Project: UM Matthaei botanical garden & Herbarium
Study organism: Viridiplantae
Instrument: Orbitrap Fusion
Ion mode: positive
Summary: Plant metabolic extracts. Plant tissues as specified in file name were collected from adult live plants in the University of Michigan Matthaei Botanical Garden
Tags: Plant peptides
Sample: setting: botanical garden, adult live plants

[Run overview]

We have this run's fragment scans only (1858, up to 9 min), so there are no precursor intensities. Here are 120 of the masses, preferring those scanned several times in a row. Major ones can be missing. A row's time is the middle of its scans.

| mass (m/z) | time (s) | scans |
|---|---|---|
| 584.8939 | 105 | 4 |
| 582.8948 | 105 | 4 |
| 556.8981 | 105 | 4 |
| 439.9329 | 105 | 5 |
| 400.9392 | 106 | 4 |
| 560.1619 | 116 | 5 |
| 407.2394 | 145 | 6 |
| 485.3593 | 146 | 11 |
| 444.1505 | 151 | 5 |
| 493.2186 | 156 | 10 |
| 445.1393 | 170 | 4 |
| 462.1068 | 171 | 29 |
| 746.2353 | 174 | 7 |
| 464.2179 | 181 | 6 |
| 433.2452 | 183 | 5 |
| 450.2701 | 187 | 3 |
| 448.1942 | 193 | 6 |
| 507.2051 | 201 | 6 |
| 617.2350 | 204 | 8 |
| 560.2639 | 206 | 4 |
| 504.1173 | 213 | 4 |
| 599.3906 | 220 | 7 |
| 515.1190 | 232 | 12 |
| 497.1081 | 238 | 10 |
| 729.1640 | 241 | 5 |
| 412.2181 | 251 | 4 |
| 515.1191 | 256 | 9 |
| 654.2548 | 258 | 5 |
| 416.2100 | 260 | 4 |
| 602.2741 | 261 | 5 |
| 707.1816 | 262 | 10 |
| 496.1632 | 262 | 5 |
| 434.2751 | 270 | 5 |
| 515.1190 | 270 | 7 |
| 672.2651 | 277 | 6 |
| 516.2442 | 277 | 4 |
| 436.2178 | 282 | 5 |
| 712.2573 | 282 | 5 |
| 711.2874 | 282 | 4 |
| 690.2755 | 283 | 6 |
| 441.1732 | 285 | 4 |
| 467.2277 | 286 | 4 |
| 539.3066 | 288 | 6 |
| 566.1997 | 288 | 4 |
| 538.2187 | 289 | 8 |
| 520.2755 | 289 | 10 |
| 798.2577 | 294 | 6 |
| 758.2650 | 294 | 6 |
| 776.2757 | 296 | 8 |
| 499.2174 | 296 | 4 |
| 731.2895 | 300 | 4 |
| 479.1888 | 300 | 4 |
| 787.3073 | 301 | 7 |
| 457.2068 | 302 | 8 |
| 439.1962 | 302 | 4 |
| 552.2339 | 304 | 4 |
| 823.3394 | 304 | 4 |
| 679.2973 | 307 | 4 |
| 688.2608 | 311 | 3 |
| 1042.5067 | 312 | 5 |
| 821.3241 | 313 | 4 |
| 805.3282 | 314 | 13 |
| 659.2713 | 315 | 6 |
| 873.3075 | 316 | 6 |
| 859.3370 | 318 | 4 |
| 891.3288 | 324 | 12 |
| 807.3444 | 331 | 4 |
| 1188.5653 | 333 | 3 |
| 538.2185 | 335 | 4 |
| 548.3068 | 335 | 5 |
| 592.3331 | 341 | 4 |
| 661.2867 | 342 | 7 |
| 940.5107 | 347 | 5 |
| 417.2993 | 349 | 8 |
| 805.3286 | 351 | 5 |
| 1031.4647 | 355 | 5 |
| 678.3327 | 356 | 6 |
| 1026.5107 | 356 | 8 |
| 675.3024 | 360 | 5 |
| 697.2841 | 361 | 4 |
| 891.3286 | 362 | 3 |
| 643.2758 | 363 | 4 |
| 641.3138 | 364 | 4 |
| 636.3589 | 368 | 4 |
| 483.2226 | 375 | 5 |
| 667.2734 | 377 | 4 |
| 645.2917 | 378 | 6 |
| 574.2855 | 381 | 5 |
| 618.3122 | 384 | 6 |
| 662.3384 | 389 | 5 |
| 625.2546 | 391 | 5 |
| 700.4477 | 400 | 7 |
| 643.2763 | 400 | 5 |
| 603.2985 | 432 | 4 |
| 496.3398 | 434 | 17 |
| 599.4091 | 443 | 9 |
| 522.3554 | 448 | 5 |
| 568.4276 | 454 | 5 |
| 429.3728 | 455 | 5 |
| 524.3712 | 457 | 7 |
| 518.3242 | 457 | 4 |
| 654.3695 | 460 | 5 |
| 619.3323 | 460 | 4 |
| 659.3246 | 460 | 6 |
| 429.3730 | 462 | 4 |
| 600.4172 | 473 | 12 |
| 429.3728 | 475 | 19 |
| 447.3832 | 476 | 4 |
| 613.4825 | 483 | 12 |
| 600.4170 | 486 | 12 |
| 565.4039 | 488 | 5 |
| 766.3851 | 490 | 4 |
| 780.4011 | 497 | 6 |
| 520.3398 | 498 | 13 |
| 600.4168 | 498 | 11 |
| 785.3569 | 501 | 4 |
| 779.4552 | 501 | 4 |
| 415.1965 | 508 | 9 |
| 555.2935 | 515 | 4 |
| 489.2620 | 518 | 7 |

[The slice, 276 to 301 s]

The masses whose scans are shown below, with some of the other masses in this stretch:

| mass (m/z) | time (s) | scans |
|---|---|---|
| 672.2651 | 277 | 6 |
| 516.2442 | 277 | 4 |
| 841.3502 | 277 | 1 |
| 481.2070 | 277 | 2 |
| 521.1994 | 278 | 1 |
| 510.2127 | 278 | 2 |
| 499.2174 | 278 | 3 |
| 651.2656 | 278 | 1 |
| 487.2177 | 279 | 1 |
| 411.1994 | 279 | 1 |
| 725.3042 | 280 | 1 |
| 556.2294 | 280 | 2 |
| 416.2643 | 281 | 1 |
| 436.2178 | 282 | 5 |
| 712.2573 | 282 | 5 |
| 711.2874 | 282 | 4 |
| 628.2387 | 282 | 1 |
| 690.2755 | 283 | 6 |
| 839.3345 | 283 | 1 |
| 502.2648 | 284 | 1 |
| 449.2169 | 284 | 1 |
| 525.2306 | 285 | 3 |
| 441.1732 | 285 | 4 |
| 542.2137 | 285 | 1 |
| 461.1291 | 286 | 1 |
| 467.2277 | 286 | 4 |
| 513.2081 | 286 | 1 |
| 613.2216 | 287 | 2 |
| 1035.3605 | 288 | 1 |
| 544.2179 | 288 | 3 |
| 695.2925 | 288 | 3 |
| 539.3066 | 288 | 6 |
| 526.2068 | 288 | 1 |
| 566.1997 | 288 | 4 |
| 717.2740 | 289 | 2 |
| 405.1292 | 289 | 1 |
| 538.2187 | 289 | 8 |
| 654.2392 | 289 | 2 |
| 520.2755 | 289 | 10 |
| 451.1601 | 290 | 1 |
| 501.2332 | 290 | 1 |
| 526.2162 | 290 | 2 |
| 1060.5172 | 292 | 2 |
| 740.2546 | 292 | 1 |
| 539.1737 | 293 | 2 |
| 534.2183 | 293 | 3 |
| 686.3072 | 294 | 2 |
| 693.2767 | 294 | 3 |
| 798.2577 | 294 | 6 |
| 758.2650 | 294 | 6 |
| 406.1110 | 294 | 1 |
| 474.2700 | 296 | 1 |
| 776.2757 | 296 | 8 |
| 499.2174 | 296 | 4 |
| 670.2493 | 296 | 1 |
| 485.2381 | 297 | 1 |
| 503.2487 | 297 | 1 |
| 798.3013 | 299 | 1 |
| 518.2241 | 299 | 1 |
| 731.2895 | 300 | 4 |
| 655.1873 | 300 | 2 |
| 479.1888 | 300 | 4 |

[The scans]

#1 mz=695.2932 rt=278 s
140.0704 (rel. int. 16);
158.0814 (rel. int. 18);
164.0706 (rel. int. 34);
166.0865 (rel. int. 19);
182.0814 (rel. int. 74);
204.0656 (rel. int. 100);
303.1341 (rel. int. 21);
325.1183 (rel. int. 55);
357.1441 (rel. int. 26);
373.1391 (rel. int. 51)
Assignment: Ion C35H43N4O11+, likely [M+H]+ of C35H42N4O11; structure open.
Fragment ions:
  140.0704 C7H10NO2+
  158.0814 C7H12NO3+
  164.0706 C9H10NO2+
  166.0865 C9H12NO2+
  182.0814 C9H12NO3+
  204.0656 C11H10NO3+
  303.1341 C16H19N2O4+
  325.1183 C18H17N2O4+
  357.1441 C19H21N2O5+
  373.1391 C19H21N2O6+

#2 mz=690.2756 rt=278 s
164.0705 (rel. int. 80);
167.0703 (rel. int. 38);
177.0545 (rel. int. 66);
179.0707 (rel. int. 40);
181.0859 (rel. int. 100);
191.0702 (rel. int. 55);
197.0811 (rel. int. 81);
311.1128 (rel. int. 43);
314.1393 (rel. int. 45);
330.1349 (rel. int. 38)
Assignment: Ion C34H44NO14+, likely [M+H]+ of C34H43NO14; structure open.
Fragment ions:
  164.0705 C9H10NO2+
  167.0703 C9H11O3+
  177.0545 C10H9O3+
  179.0707 C10H11O3+
  181.0859 C10H13O3+
  191.0702 C11H11O3+
  197.0811 C10H13O4+
  311.1128 C15H19O7+
  314.1393 C18H20NO4+
  330.1349 C18H20NO5+

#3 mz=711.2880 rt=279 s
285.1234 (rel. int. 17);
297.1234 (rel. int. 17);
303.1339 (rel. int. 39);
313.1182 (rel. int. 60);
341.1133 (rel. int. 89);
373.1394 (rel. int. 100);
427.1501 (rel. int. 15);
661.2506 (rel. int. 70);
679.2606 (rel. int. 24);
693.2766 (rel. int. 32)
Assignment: Tentative composition C35H43N4O12+.
Fragment ions:
  285.1234 C16H17N2O3+
  297.1234 C17H17N2O3+
  303.1339 C16H19N2O4+
  313.1182 C17H17N2O4+
  341.1133 C18H17N2O5+
  373.1394 C19H21N2O6+
  427.1501 C22H23N2O7+
  661.2506 C34H37N4O10+
  679.2606 C34H39N4O11+ loss of CH4O
  693.2766 C35H41N4O11+ loss of H2O

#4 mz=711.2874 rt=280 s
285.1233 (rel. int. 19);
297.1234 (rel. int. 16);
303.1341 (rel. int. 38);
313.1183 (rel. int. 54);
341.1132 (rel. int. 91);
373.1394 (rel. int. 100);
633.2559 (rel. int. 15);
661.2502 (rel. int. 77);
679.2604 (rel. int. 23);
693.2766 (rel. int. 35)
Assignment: Tentative composition C35H43N4O12+.
Fragment ions:
  285.1233 C16H17N2O3+
  297.1234 C17H17N2O3+
  303.1341 C16H19N2O4+
  313.1183 C17H17N2O4+
  341.1132 C18H17N2O5+
  373.1394 C19H21N2O6+
  633.2559 C33H37N4O9+ loss of C2H6O3
  661.2502 C34H37N4O10+
  679.2604 C34H39N4O11+ loss of CH4O
  693.2766 C35H41N4O11+ loss of H2O

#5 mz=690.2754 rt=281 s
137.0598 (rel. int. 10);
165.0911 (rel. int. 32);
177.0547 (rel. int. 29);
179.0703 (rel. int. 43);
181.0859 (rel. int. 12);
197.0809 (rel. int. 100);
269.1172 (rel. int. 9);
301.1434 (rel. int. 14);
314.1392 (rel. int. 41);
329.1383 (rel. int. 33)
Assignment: Tentative composition C34H44NO14+.
Fragment ions:
  137.0598 C8H9O2+
  165.0911 C10H13O2+
  177.0547 C10H9O3+
  179.0703 C10H11O3+
  181.0859 C10H13O3+
  197.0809 C10H13O4+
  269.1172 C17H17O3+
  301.1434 C18H21O4+
  314.1392 C18H20NO4+
  329.1383 C19H21O5+

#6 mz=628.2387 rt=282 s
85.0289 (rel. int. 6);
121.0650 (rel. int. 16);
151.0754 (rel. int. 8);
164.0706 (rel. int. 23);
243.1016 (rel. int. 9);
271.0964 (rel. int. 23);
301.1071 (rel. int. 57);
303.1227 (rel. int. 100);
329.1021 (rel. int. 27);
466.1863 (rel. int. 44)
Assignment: Ion C32H38NO12+, likely [M+H]+ of C32H37NO12; structure open.
Fragment ions:
  85.0289 C4H5O2+
  121.0650 C8H9O+
  151.0754 C9H11O2+
  164.0706 C9H10NO2+
  243.1016 C15H15O3+
  271.0964 C16H15O4+
  301.1071 C17H17O5+
  303.1227 C17H19O5+
  329.1021 C18H17O6+
  466.1863 C26H28NO7+

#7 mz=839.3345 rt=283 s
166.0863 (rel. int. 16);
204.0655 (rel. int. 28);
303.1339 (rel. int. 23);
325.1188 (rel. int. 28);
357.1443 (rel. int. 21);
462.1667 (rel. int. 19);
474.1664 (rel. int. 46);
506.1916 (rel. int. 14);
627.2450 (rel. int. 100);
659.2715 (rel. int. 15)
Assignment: Ion C41H51N4O15+, likely [M+H]+ of C41H50N4O15; structure open. Likely class: Tetrapyrroles and derivatives.
Fragment ions:
  166.0863 C9H12NO2+
  204.0655 C11H10NO3+
  303.1339 C16H19N2O4+
  325.1188 C18H17N2O4+
  357.1443 C19H21N2O5+
  462.1667 C25H24N3O6+
  474.1664 C26H24N3O6+
  506.1916 C27H28N3O7+
  659.2715 C35H39N4O9+

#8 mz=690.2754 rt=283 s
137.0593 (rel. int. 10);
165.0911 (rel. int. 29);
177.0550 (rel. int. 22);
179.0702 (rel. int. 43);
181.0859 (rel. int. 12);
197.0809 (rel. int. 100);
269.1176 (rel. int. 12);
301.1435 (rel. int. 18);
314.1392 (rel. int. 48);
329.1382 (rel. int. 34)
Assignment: Tentative composition C34H44NO14+.
Fragment ions:
  137.0593 C8H9O2+
  165.0911 C10H13O2+
  177.0550 C10H9O3+
  179.0702 C10H11O3+
  181.0859 C10H13O3+
  197.0809 C10H13O4+
  269.1176 C17H17O3+
  301.1435 C18H21O4+
  314.1392 C18H20NO4+
  329.1382 C19H21O5+

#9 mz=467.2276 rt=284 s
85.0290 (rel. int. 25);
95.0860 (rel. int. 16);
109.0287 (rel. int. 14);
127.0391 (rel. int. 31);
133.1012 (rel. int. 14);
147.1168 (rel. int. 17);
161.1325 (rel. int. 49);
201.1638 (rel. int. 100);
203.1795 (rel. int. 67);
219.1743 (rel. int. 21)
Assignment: Ion formula C24H35O9+; adduct and structure open. Likely class: Prenol lipids.
Fragment ions:
  85.0290 C4H5O2+
  95.0860 C7H11+
  109.0287 C6H5O2+
  127.0391 C6H7O3+
  133.1012 C10H13+
  147.1168 C11H15+
  161.1325 C12H17+
  201.1638 C15H21+
  203.1795 C15H23+
  219.1743 C15H23O+

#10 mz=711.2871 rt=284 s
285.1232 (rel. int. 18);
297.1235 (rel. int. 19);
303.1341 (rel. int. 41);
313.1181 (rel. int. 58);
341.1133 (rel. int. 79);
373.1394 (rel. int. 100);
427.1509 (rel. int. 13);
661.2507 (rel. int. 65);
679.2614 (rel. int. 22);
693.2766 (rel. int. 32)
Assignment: Tentative composition C35H43N4O12+.
Fragment ions:
  285.1232 C16H17N2O3+
  297.1235 C17H17N2O3+
  303.1341 C16H19N2O4+
  313.1181 C17H17N2O4+
  341.1133 C18H17N2O5+
  373.1394 C19H21N2O6+
  427.1509 C22H23N2O7+
  661.2507 C34H37N4O10+
  679.2614 C34H39N4O11+ loss of CH4O
  693.2766 C35H41N4O11+ loss of H2O

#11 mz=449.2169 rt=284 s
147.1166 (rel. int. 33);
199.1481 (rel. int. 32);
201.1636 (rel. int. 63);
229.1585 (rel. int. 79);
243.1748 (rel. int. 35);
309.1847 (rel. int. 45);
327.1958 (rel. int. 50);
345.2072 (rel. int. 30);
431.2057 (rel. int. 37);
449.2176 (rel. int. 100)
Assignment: Tentative composition C24H33O8+.
Fragment ions:
  147.1166 C11H15+
  199.1481 C15H19+
  201.1636 C15H21+
  229.1585 C16H21O+
  243.1748 C17H23O+
  309.1847 C21H25O2+
  327.1958 C21H27O3+
  345.2072 C21H29O4+
  431.2057 C24H31O7+ loss of H2O
  449.2176 C24H33O8+ precursor

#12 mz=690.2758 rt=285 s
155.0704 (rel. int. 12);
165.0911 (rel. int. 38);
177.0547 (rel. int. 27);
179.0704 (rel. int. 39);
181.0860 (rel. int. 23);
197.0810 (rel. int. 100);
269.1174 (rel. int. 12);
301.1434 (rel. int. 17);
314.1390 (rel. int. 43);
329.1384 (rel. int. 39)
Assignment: Tentative composition C34H44NO14+.
Fragment ions:
  155.0704 C8H11O3+
  165.0911 C10H13O2+
  177.0547 C10H9O3+
  179.0704 C10H11O3+
  181.0860 C10H13O3+
  197.0810 C10H13O4+
  269.1174 C17H17O3+
  301.1434 C18H21O4+
  314.1390 C18H20NO4+
  329.1384 C19H21O5+

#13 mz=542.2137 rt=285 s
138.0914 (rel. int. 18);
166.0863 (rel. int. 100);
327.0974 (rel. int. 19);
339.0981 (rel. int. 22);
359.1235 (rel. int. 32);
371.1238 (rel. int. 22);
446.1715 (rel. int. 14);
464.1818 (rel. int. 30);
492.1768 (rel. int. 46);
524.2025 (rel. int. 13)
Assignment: Ion C27H32N3O9+, likely [M+H]+ of C27H31N3O9; structure open.
Fragment ions:
  138.0914 C8H12NO+
  166.0863 C9H12NO2+
  327.0974 C17H15N2O5+
  339.0981 C18H15N2O5+
  359.1235 C18H19N2O6+
  371.1238 C19H19N2O6+
  446.1715 C25H24N3O5+
  464.1818 C25H26N3O6+ loss of C2H6O3
  492.1768 C26H26N3O7+
  524.2025 C27H30N3O8+ loss of H2O

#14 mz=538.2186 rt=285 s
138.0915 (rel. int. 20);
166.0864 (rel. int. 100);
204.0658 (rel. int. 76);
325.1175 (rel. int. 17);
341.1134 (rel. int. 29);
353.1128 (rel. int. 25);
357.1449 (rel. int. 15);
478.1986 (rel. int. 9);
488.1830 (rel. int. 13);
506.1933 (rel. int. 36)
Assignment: Ion C28H32N3O8+, likely [M+H]+ of C28H31N3O8; structure open.
Fragment ions:
  138.0915 C8H12NO+
  166.0864 C9H12NO2+
  204.0658 C11H10NO3+
  341.1134 C18H17N2O5+
  353.1128 C19H17N2O5+
  357.1449 C19H21N2O5+
  478.1986 C26H28N3O6+ loss of C2H4O2
  488.1830 C27H26N3O6+
  506.1933 C27H28N3O7+ loss of CH4O

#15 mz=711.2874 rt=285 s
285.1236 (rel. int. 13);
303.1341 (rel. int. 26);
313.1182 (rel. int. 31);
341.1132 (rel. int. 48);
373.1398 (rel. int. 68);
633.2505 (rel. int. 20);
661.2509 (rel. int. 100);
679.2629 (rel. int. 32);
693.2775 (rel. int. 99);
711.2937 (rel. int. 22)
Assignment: Tentative composition C35H43N4O12+.
Fragment ions:
  285.1236 C16H17N2O3+
  303.1341 C16H19N2O4+
  313.1182 C17H17N2O4+
  341.1132 C18H17N2O5+
  373.1398 C19H21N2O6+
  661.2509 C34H37N4O10+
  679.2629 C34H39N4O11+ loss of CH4O
  693.2775 C35H41N4O11+ loss of H2O
  711.2937 C35H43N4O12+ precursor

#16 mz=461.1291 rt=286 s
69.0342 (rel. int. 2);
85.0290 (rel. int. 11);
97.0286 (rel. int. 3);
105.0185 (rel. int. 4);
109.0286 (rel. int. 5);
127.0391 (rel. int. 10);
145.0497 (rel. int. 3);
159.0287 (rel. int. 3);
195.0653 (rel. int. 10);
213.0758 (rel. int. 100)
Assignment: Ion formula C19H25O13+; adduct and structure open. Likely class: Organooxygen compounds.
Fragment ions:
  85.0290 C4H5O2+
  109.0286 C6H5O2+
  127.0391 C6H7O3+
  195.0653 C10H11O4+
  213.0758 C10H13O5+

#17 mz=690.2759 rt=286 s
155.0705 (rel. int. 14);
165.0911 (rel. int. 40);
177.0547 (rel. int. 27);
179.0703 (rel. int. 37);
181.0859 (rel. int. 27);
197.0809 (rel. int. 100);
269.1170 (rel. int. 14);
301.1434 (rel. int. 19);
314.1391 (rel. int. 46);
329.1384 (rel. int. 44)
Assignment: Tentative composition C34H44NO14+.
Fragment ions:
  155.0705 C8H11O3+
  165.0911 C10H13O2+
  177.0547 C10H9O3+
  179.0703 C10H11O3+
  181.0859 C10H13O3+
  197.0809 C10H13O4+
  269.1170 C17H17O3+
  301.1434 C18H21O4+
  314.1391 C18H20NO4+
  329.1384 C19H21O5+

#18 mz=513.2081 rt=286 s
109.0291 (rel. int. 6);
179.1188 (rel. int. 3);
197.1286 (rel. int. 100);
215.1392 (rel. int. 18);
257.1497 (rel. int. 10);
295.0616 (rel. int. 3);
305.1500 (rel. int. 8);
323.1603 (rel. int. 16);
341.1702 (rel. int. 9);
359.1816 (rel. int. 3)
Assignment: Tentative composition C23H33N2O11+. Another ion of the same compound would help confirm this.
Fragment ions:
  109.0291 C6H5O2+
  197.1286 C10H17N2O2+
  215.1392 C10H19N2O3+
  257.1497 C12H21N2O4+
  305.1500 C16H21N2O4+
  323.1603 C16H23N2O5+
  341.1702 C16H25N2O6+

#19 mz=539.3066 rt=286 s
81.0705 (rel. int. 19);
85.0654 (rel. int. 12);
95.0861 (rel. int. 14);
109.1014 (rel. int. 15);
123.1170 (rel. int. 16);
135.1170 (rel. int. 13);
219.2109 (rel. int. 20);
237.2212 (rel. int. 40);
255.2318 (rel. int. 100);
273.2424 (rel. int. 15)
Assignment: Ion C25H47O12+, likely [M+H]+ of C25H46O12; structure open.
Fragment ions:
  81.0705 C6H9+
  85.0654 C5H9O+
  95.0861 C7H11+
  109.1014 C8H13+
  123.1170 C9H15+
  135.1170 C10H15+
  219.2109 C16H27+
  237.2212 C16H29O+
  255.2318 C16H31O2+
  273.2424 C16H33O3+

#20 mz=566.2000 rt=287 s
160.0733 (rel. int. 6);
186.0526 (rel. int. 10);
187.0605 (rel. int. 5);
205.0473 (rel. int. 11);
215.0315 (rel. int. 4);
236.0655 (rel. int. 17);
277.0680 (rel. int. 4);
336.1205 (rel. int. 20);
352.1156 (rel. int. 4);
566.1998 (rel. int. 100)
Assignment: Ion C28H33NNaO10+, likely [M+Na]+ of C28H33NO10; structure open.
Fragment ions:
  160.0733 C8H11NNaO+
  186.0526 C9H9NNaO2+
  187.0605 C8H11O5+
  205.0473 C9H10NaO4+
  215.0315 C10H8NaO4+
  236.0655 C10H13NaO5+•
  277.0680 C12H14NaO6+
  336.1205 C18H19NNaO4+
  352.1156 C18H19NNaO5+
  566.1998 C28H33NNaO10+ precursor

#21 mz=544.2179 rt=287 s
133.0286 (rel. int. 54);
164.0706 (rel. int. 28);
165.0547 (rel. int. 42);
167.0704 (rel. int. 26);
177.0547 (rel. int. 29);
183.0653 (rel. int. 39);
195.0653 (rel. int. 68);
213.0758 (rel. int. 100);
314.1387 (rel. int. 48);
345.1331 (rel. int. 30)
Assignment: Elutes with scan 20, and together they fit one molecule, C28H33NO10, as [M+Na]+ there and [M+H]+ here. So this ion is probably C28H34NO10+.
Fragment ions:
  133.0286 C8H5O2+
  164.0706 C9H10NO2+
  165.0547 C9H9O3+
  167.0704 C9H11O3+
  177.0547 C10H9O3+
  183.0653 C9H11O4+
  195.0653 C10H11O4+
  213.0758 C10H13O5+
  314.1387 C18H20NO4+
  345.1331 C19H21O6+

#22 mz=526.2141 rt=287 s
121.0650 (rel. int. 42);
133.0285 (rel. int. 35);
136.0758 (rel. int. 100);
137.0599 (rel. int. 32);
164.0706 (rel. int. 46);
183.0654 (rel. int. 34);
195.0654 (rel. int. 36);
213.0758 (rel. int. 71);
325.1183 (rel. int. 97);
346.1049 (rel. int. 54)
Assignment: Small ions: 137.0599 C8H9O2+, 136.0758 C8H10NO+, 121.0650 C8H9O+. No formula scored well. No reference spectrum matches.

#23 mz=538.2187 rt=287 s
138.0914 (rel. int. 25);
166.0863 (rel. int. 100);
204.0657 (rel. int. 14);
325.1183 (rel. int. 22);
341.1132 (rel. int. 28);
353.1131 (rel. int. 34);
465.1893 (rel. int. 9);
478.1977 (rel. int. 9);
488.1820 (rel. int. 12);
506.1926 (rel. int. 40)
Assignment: Ion C28H32N3O8+, likely [M+H]+ of C28H31N3O8; structure open.
Fragment ions:
  138.0914 C8H12NO+
  166.0863 C9H12NO2+
  204.0657 C11H10NO3+
  325.1183 C18H17N2O4+
  341.1132 C18H17N2O5+
  353.1131 C19H17N2O5+
  478.1977 C26H28N3O6+ loss of C2H4O2
  488.1820 C27H26N3O6+
  506.1926 C27H28N3O7+ loss of CH4O

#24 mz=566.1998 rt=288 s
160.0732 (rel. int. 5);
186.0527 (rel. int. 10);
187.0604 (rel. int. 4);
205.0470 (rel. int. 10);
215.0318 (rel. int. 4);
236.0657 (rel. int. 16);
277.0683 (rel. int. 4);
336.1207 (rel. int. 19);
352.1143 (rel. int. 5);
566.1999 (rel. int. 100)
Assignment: Ion C28H33NNaO10+, likely [M+Na]+ of C28H33NO10; structure open.
Fragment ions:
  160.0732 C8H11NNaO+
  186.0527 C9H9NNaO2+
  187.0604 C8H11O5+
  205.0470 C9H10NaO4+
  215.0318 C10H8NaO4+
  236.0657 C10H13NaO5+•
  277.0683 C12H14NaO6+
  336.1207 C18H19NNaO4+
  352.1143 C15H21NaO8+•
  566.1999 C28H33NNaO10+ precursor

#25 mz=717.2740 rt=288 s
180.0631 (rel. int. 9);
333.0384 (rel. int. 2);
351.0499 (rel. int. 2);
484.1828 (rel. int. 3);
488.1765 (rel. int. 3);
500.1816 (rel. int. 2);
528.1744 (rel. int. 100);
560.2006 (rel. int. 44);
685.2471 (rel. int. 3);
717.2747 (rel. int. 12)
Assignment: Appears at about the same time as scan 1, and together they fit one molecule, C35H42N4O11, as [M+H]+ there and [M+Na]+ here. The ion is then C35H42N4NaO11+.
Fragment ions:
  180.0631 C7H11NNaO3+
  528.1744 C27H27N3NaO7+
  560.2006 C28H31N3NaO8+
  717.2747 C35H42N4NaO11+ precursor

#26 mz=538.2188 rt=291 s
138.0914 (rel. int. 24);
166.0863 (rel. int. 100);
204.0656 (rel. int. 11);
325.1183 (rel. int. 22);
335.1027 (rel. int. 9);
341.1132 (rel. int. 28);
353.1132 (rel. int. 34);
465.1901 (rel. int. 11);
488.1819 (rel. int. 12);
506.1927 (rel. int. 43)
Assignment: Ion C28H32N3O8+, likely [M+H]+ of C28H31N3O8; structure open.
Fragment ions:
  138.0914 C8H12NO+
  166.0863 C9H12NO2+
  204.0656 C11H10NO3+
  325.1183 C18H17N2O4+
  335.1027 C19H15N2O4+
  341.1132 C18H17N2O5+
  353.1132 C19H17N2O5+
  488.1819 C27H26N3O6+
  506.1927 C27H28N3O7+ loss of CH4O

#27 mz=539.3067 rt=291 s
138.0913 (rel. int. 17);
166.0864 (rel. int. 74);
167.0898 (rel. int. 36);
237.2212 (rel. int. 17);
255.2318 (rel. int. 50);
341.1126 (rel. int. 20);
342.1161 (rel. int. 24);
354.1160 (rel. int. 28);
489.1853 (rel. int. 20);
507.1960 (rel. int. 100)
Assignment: Ion formula C25H47O12+; adduct and structure open. A better scan would help confirm this. Some main peaks are unassigned, so the spectrum may be mixed.

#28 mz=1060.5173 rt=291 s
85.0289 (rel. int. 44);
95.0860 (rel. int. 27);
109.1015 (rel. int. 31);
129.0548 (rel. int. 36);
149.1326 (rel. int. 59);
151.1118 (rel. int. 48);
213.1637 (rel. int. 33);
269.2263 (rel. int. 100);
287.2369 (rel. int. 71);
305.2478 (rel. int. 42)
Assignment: Small ions: 151.1118 C10H15O+, 149.1326 C11H17+, 129.0548 C6H9O3+, 109.1015 C8H13+, 95.0860 C7H11+, 85.0289 C4H5O2+. No formula scored well. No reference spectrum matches.

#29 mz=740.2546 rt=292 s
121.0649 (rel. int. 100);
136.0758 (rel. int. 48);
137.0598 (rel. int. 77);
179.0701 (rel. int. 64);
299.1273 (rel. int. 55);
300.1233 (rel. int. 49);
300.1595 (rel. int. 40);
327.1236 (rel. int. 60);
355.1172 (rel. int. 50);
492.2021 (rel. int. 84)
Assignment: Tentative composition C37H42NO15+. Another ion of the same compound would help confirm this.
Fragment ions:
  121.0649 C8H9O+
  136.0758 C8H10NO+
  137.0598 C8H9O2+
  179.0701 C10H11O3+
  299.1273 C18H19O4+
  300.1233 C17H18NO4+
  300.1595 C18H22NO3+
  327.1236 C19H19O5+
  355.1172 C20H19O6+
  492.2021 C28H30NO7+

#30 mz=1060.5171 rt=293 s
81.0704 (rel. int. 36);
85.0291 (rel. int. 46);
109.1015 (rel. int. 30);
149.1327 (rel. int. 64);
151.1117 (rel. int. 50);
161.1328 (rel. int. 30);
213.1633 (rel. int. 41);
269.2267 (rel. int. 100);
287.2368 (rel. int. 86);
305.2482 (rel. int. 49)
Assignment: Small ions: 161.1328 C12H17+, 151.1117 C10H15O+, 149.1327 C11H17+, 109.1015 C8H13+, 81.0704 C6H9+. No formula scored well. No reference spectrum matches.

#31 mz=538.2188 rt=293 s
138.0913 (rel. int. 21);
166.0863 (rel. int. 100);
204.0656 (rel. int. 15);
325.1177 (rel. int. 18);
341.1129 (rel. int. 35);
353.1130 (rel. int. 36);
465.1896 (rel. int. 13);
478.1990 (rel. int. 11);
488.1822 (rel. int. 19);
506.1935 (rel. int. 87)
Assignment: Ion C28H32N3O8+, likely [M+H]+ of C28H31N3O8; structure open.
Fragment ions:
  138.0913 C8H12NO+
  166.0863 C9H12NO2+
  204.0656 C11H10NO3+
  325.1177 C18H17N2O4+
  341.1129 C18H17N2O5+
  353.1130 C19H17N2O5+
  465.1896 C25H27N3O6+•
  488.1822 C27H26N3O6+
  506.1935 C27H28N3O7+ loss of CH4O

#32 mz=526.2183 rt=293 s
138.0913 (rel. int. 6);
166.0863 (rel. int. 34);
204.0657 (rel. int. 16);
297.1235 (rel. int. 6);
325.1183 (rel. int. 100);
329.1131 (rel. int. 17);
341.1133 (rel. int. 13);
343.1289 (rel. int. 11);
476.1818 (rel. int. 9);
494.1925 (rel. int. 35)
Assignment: Ion C27H32N3O8+, likely [M+H]+ of C27H31N3O8; structure open. Likely class: Tetrapyrroles and derivatives.
Fragment ions:
  138.0913 C8H12NO+
  166.0863 C9H12NO2+
  204.0657 C11H10NO3+
  297.1235 C17H17N2O3+
  325.1183 C18H17N2O4+
  329.1131 C17H17N2O5+
  341.1133 C18H17N2O5+
  343.1289 C18H19N2O5+
  476.1818 C26H26N3O6+
  494.1925 C26H28N3O7+ loss of CH4O

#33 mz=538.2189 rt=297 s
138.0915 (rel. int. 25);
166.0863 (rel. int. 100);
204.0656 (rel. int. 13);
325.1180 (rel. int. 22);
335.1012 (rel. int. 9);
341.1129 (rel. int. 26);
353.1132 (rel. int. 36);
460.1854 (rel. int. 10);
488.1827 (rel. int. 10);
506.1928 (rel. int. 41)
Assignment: Ion C28H32N3O8+, likely [M+H]+ of C28H31N3O8; structure open.
Fragment ions:
  138.0915 C8H12NO+
  166.0863 C9H12NO2+
  204.0656 C11H10NO3+
  325.1180 C18H17N2O4+
  341.1129 C18H17N2O5+
  353.1132 C19H17N2O5+
  488.1827 C27H26N3O6+
  506.1928 C27H28N3O7+ loss of CH4O

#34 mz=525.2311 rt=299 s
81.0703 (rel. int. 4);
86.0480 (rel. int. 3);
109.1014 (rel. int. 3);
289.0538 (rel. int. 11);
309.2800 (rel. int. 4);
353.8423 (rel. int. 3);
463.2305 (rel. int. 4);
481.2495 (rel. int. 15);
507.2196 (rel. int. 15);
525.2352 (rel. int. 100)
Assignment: Small ions: 109.1014 C8H13+, 81.0703 C6H9+. No formula scored well. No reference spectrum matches.

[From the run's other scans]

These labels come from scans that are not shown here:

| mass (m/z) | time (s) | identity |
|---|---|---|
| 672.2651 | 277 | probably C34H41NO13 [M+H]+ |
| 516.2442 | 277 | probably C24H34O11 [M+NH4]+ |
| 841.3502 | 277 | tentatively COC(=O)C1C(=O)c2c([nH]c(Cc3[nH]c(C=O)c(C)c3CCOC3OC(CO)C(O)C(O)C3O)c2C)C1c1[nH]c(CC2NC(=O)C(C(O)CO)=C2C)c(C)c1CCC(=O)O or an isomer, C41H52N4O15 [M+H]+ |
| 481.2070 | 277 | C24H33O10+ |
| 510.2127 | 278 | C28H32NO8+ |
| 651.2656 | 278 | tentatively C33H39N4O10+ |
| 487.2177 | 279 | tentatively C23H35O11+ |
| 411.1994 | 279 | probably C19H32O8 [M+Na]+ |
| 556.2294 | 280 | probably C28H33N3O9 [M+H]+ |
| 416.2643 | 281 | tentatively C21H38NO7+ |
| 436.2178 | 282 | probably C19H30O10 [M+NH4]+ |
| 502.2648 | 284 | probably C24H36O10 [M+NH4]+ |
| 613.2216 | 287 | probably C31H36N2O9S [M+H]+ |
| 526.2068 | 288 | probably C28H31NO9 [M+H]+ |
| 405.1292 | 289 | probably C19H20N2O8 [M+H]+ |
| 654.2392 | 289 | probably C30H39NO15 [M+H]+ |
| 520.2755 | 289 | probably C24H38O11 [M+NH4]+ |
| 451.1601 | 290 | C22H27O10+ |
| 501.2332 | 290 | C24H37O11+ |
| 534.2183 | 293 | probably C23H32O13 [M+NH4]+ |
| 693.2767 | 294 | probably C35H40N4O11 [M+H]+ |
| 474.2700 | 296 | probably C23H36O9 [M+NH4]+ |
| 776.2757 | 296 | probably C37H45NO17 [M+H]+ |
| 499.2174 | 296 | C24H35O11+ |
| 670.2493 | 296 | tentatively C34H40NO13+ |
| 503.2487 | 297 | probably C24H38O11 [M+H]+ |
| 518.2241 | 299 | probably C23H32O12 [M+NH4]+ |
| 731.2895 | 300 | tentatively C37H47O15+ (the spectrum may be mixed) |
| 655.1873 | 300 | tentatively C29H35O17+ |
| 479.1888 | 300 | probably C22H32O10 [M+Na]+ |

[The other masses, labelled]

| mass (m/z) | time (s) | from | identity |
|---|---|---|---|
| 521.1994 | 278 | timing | probably [M+Na]+ of the molecule that gives 516.2442 (C24H34O11) |
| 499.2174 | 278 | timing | probably [M+H]+ of the molecule that gives 516.2442 (C24H34O11) |
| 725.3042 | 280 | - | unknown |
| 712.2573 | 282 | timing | probably [M+Na]+ of the molecule that gives 690.2755 (C34H43NO14) |
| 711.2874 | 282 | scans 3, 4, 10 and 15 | tentatively C35H43N4O12+ |
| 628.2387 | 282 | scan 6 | probably C32H37NO12 [M+H]+ |
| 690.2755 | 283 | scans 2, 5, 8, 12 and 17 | probably C34H43NO14 [M+H]+ |
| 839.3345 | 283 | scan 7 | probably C41H50N4O15 [M+H]+ |
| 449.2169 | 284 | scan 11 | tentatively C24H33O8+ |
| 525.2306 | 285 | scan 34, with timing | probably [M+Na]+ of the molecule that gives 520.2755 (C24H38O11) |
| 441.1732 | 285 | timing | probably [M+Na]+ of the molecule that gives 436.2178 (C19H30O10) |
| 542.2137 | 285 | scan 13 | probably C27H31N3O9 [M+H]+ |
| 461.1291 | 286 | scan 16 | C19H25O13+ |
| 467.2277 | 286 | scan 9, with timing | probably [M+H-H2O]+ of the molecule that gives 502.2648 (C24H36O10) |
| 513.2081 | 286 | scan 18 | tentatively C23H33N2O11+ |
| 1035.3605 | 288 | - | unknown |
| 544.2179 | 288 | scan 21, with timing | probably [M+H]+ of the molecule that gives 566.1997 (C28H33NO10) |
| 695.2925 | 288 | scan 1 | probably C35H42N4O11 [M+H]+ |
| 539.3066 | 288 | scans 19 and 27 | probably C25H46O12 [M+H]+ |
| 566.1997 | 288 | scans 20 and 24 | probably C28H33NO10 [M+Na]+ |
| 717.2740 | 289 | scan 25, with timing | probably [M+Na]+ of the molecule that gives 695.2925 (C35H42N4O11) |
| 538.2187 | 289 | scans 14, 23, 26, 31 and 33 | probably C28H31N3O8 [M+H]+ |
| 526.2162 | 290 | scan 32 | probably C27H31N3O8 [M+H]+ |
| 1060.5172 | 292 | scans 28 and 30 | unknown |
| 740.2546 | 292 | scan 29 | tentatively C37H42NO15+ |
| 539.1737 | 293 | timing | probably [M+Na]+ of the molecule that gives 534.2183 (C23H32O13) |
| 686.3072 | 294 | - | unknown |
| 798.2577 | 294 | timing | probably [M+Na]+ of the molecule that gives 776.2757 (C37H45NO17) |
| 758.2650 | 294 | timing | probably [M+H-H2O]+ of the molecule that gives 776.2757 (C37H45NO17) |
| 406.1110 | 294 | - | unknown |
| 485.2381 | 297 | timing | probably [M+H-H2O]+ of the molecule that gives 503.2487 (C24H38O11) |
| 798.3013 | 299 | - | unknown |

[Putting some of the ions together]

- At 277 s, 3 masses probably come from one molecule, C24H34O11: 516.2442 [M+NH4]+, 499.2174 [M+H]+ and 521.1994 [M+Na]+.
- At 282 s, 2 masses probably come from one molecule, C19H30O10: 436.2178 [M+NH4]+ and 441.1732 [M+Na]+.
- At 283 s, 2 masses probably come from one molecule, C34H43NO14: 690.2755 [M+H]+ and 712.2573 [M+Na]+.
- At 284 s, 2 masses probably come from one molecule, C24H36O10: 502.2648 [M+NH4]+ and 467.2277 [M+H-H2O]+.
- At 288 s, 2 masses probably come from one molecule, C35H42N4O11: 695.2925 [M+H]+ and 717.2740 [M+Na]+.
- At 288 s, 2 masses probably come from one molecule, C28H33NO10: 566.1997 [M+Na]+ and 544.2179 [M+H]+.
- At 289 s, 2 masses probably come from one molecule, C24H38O11: 520.2755 [M+NH4]+ and 525.2306 [M+Na]+.
- At 293 s, 2 masses probably come from one molecule, C23H32O13: 534.2183 [M+NH4]+ and 539.1737 [M+Na]+.
- At 296 s, 3 masses probably come from one molecule, C37H45NO17: 776.2757 [M+H]+, 798.2577 [M+Na]+ and 758.2650 [M+H-H2O]+.
- At 297 s, 2 masses probably come from one molecule, C24H38O11: 503.2487 [M+H]+ and 485.2381 [M+H-H2O]+.